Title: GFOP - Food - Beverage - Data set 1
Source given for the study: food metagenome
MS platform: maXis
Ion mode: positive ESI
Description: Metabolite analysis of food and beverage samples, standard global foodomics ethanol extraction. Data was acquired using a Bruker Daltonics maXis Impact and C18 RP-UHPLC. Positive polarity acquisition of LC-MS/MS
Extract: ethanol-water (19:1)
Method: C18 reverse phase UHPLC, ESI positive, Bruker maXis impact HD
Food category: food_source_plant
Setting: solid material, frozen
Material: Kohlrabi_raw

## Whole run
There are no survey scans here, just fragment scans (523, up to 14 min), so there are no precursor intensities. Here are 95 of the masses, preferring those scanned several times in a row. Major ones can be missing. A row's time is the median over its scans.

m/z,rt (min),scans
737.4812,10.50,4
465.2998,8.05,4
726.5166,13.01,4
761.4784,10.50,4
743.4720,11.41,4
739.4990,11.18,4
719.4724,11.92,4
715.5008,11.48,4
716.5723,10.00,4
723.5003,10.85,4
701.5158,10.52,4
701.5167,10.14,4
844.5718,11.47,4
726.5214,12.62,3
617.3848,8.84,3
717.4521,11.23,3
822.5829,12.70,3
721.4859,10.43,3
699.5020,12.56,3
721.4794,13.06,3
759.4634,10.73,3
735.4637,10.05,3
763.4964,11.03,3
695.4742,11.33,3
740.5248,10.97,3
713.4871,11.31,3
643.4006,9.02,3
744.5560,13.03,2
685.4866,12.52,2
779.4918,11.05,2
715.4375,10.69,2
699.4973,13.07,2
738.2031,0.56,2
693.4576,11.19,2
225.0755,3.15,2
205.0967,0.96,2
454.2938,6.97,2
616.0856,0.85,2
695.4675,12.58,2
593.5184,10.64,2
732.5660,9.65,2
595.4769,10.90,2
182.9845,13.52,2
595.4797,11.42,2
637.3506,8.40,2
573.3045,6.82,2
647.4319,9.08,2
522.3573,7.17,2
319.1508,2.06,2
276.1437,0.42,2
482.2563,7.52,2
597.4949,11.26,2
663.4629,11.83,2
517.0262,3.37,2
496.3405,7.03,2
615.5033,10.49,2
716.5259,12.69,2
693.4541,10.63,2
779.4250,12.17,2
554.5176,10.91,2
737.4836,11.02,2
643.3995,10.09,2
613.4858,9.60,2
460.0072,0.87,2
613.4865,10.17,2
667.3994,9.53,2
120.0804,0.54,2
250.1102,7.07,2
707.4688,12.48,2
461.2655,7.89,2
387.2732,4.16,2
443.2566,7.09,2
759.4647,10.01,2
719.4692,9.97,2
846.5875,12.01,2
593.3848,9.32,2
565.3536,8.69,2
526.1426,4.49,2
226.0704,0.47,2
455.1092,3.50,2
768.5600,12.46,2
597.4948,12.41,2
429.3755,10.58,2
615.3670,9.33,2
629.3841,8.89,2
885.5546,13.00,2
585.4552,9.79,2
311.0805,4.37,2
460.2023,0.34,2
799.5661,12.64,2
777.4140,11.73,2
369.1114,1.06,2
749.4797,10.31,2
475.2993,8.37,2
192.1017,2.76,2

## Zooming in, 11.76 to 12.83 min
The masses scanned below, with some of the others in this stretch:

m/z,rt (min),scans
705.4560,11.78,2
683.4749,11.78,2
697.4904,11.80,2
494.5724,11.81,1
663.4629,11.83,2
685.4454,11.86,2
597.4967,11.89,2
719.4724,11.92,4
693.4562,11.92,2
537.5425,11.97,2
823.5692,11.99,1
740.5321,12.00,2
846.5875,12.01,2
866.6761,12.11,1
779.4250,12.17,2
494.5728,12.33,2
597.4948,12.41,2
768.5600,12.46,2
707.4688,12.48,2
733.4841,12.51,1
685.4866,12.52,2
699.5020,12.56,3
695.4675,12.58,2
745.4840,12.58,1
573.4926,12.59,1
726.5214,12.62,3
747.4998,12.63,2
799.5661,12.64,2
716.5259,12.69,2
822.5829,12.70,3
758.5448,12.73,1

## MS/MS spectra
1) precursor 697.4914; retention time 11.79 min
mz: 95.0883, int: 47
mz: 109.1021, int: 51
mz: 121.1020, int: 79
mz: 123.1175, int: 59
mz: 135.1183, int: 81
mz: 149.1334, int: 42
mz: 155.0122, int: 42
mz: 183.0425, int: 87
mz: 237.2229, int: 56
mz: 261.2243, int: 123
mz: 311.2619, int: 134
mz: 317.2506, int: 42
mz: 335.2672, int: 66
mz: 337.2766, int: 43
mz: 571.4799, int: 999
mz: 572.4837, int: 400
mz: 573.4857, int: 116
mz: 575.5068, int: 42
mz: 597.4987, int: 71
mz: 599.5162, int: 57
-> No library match. Formula: undetermined. Low-mass fragments fit 123.1175 C9H15+, 121.1020 C9H13+, 109.1021 C8H13+.

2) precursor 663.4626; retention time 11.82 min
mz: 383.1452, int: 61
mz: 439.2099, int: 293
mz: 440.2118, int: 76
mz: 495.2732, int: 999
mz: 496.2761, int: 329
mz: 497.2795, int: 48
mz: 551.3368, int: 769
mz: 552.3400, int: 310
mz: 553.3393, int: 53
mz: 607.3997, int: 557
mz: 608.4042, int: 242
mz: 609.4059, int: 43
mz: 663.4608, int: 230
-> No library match. Candidate ion formulas, none certain: C35H68O9P+ 0.16. Precursor loses C4H8 to 607.3997.

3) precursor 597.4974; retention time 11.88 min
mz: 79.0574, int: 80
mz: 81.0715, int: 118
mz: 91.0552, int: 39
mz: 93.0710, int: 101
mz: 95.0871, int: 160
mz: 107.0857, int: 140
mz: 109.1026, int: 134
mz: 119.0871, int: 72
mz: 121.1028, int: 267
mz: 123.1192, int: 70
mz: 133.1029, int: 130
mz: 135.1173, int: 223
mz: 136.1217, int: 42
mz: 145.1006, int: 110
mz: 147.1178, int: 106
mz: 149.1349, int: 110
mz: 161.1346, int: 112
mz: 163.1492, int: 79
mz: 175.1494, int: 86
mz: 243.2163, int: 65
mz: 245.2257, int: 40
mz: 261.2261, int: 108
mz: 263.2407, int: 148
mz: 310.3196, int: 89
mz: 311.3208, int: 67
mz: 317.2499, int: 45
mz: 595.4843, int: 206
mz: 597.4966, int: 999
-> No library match. Formula: undetermined. Low-mass fragments fit 147.1178 C11H15+, 145.1006 C11H13+, 135.1173 C10H15+, 107.0857 C8H11+, 91.0552 C7H7+.

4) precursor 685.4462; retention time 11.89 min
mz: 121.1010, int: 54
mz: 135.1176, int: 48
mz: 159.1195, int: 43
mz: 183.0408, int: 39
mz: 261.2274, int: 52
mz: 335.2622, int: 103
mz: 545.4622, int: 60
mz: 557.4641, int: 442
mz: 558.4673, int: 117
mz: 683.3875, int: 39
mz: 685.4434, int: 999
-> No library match. Formula: undetermined. Low-mass fragments fit 135.1176 C10H15+, 121.1010 C9H13+.

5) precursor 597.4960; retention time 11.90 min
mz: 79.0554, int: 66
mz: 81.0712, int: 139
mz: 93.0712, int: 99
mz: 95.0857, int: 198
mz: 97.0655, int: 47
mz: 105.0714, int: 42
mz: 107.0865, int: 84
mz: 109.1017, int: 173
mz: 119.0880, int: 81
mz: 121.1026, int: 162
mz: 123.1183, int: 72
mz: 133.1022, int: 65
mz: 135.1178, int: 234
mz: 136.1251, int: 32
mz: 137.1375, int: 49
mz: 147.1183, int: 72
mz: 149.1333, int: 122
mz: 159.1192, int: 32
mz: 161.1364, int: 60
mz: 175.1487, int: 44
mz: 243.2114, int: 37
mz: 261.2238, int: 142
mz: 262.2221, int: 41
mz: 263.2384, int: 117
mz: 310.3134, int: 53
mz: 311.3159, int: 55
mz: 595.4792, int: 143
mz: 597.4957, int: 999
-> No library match. Formula: undetermined. Low-mass fragments fit 149.1333 C11H17+, 135.1178 C10H15+, 133.1022 C10H13+, 109.1017 C8H13+, 107.0865 C8H11+, 97.0655 C6H9O+, 95.0857 C7H11+.

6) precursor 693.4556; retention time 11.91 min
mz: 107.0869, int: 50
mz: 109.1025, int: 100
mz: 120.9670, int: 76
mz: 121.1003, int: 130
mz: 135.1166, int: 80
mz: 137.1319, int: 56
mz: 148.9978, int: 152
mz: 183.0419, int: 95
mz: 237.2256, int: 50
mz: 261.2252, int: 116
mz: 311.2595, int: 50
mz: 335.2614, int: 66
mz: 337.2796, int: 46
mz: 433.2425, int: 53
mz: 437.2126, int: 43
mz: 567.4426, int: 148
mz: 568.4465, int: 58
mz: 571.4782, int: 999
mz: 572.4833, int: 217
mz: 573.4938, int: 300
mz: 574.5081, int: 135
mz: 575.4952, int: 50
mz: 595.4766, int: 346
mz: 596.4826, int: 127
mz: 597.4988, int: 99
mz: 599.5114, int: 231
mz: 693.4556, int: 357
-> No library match. Formula: undetermined. Precursor loses H3PO4 to 595.4766. Low-mass fragments fit 137.1319 C10H17+, 135.1166 C10H15+.

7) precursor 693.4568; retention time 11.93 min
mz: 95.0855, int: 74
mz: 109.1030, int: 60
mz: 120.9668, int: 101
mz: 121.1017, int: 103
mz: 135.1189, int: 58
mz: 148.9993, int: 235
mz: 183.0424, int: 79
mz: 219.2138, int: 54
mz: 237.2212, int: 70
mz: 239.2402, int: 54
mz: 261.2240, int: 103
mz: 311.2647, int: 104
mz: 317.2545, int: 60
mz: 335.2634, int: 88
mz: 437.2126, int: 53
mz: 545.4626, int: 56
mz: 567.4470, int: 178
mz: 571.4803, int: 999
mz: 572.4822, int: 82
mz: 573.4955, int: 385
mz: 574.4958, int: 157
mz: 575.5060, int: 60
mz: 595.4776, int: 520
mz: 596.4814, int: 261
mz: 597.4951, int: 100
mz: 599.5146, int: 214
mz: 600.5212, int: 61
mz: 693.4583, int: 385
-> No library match. Formula: undetermined. Precursor loses H3PO4 to 595.4776. Low-mass fragments fit 121.1017 C9H13+, 95.0855 C7H11+.

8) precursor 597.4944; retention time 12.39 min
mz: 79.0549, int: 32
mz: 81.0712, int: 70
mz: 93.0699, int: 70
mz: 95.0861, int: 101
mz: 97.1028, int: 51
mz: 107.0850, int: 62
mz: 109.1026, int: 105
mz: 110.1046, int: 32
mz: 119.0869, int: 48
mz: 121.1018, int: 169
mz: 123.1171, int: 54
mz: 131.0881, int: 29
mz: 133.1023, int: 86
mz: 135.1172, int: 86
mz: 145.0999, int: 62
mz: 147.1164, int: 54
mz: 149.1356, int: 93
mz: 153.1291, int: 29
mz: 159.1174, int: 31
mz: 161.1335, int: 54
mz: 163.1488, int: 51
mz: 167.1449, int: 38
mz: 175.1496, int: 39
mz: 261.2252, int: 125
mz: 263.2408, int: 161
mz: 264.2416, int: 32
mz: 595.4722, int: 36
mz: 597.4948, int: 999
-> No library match. Formula: undetermined. Low-mass fragments fit 163.1488 C12H19+, 161.1335 C12H17+, 159.1174 C12H15+, 147.1164 C11H15+, 135.1172 C10H15+, 123.1171 C9H15+, 121.1018 C9H13+, 107.0850 C8H11+, 95.0861 C7H11+, 93.0699 C7H9+, 79.0549 C6H7+.

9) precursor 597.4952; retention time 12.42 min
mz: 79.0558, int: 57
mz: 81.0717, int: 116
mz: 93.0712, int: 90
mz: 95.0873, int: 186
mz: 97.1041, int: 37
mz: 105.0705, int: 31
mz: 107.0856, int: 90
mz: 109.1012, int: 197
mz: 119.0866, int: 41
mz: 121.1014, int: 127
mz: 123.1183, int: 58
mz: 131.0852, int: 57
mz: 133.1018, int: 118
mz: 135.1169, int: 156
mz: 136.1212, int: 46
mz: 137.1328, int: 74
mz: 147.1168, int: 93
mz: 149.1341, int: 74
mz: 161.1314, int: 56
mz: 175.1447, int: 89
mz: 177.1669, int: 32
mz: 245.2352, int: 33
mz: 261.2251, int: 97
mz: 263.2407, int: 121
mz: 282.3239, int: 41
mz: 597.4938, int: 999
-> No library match. Formula: undetermined. Low-mass fragments fit 147.1168 C11H15+, 137.1328 C10H17+, 135.1169 C10H15+, 133.1018 C10H13+, 131.0852 C10H11+, 121.1014 C9H13+, 119.0866 C9H11+, 109.1012 C8H13+, 107.0856 C8H11+, 105.0705 C8H9+.

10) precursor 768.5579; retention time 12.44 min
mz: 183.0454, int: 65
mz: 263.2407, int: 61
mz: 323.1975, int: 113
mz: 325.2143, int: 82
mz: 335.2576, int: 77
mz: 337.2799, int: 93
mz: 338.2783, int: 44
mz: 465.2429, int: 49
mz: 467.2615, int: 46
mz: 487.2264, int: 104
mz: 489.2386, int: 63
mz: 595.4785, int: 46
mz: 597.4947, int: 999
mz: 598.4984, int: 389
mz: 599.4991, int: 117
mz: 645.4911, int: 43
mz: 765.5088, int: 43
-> Ion formula probably C43H79NO8P+.

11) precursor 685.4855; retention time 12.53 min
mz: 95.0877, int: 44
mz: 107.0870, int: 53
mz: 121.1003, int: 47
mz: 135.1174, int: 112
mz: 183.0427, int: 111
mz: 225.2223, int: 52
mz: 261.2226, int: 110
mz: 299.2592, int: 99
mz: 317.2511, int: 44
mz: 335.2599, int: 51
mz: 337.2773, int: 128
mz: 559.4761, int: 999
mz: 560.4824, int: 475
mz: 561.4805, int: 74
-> Composition C38H70O8P+; not identified further.

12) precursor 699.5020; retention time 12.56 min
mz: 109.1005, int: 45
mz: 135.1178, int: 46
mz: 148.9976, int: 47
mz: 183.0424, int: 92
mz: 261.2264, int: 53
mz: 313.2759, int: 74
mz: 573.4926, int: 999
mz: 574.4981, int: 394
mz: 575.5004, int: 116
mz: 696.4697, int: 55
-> Composition C39H72O8P+; not identified further.

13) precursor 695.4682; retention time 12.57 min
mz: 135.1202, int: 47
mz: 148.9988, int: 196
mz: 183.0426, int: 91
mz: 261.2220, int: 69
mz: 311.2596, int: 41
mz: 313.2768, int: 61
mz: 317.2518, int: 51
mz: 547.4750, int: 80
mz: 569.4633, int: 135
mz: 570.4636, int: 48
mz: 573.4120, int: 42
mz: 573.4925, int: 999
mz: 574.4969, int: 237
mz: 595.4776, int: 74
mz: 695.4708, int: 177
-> Ion formula probably C37H69NaO8P+. A better scan would help confirm this. Much of the strong signal is not assigned to this ion.

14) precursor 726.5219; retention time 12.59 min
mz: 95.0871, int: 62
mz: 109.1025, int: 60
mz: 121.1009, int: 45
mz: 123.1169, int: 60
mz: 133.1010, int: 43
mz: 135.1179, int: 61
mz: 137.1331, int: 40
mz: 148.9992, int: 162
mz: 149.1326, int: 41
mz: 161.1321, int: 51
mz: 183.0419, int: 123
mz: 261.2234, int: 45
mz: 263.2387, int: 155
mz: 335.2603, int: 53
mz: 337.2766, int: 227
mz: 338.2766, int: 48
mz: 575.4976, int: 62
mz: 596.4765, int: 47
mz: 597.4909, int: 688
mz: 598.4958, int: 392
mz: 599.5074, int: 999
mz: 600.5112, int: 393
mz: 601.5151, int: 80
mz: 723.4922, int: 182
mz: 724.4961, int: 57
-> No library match. Formula: undetermined. Low-mass fragments fit 161.1321 C12H17+, 123.1169 C9H15+.

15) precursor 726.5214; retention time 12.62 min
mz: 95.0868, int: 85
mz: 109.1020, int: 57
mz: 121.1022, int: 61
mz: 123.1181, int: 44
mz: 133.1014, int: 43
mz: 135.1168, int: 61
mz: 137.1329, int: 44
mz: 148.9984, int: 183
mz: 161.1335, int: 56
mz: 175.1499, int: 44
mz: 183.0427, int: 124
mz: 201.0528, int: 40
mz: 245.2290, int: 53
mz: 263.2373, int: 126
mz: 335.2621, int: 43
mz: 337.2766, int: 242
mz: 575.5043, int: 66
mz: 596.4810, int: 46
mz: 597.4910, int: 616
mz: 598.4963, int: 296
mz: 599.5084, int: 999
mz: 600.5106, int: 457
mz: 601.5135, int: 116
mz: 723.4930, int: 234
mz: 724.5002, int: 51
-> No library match. Formula: undetermined. Low-mass fragments fit 161.1335 C12H17+, 135.1168 C10H15+, 121.1022 C9H13+, 109.1020 C8H13+.

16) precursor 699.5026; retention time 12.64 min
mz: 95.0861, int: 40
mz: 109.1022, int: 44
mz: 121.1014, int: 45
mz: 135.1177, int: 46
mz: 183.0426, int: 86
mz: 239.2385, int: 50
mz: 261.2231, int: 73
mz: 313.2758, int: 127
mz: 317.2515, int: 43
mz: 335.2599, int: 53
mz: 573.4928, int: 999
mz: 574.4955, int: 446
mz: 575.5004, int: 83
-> Composition C39H72O8P+; not identified further.

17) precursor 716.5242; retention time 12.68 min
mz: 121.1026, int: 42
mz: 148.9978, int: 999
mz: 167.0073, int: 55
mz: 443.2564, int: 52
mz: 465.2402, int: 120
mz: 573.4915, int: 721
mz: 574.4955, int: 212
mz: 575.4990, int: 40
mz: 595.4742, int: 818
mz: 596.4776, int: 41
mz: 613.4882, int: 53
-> Ion formula probably C39H75NO8P+.
Peak formulas, by exact mass: m/z 443.2564 C23H40O6P+; m/z 595.4742 C35H66NO4P+•

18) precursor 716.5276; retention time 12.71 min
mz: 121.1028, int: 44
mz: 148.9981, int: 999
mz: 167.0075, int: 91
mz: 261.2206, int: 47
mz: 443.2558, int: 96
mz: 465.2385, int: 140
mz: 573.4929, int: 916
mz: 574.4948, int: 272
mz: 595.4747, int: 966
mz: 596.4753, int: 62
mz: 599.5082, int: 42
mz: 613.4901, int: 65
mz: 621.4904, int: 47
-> Ion formula probably C39H75NO8P+.

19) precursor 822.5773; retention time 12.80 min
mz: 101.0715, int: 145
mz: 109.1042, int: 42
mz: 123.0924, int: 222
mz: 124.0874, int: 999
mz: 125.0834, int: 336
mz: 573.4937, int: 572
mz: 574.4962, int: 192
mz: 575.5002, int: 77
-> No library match. Formula: undetermined. Low-mass fragments fit 123.0924 C7H11N2+, 101.0715 C4H9N2O+.

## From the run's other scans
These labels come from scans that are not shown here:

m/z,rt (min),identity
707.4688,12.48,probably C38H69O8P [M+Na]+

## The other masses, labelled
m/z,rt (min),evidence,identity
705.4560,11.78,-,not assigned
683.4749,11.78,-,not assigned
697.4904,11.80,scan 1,not assigned
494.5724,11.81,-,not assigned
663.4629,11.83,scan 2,not assigned
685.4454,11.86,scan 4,not assigned
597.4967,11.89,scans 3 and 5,not assigned
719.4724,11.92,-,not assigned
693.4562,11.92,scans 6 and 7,not assigned
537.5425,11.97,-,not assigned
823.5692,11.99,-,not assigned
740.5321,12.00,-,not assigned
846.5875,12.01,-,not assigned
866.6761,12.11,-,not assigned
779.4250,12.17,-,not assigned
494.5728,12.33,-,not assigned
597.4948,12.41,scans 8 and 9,not assigned
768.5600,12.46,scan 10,tentatively C43H79NO8P+
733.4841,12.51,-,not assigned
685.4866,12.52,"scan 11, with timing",probably [M+H]+ of the molecule that gives 707.4688 (C38H69O8P)
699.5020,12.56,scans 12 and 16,probably C39H72O8P+
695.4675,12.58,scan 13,tentatively C37H69NaO8P+ (the spectrum may be mixed)
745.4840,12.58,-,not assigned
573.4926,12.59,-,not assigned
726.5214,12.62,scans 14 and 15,not assigned
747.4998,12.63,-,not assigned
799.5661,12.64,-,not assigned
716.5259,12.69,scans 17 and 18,tentatively C39H75NO8P+
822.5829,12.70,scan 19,not assigned
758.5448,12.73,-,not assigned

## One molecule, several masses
- At 12.48 min, 2 masses probably come from one molecule, C38H69O8P: 707.4688 [M+Na]+ and 685.4866 [M+H]+.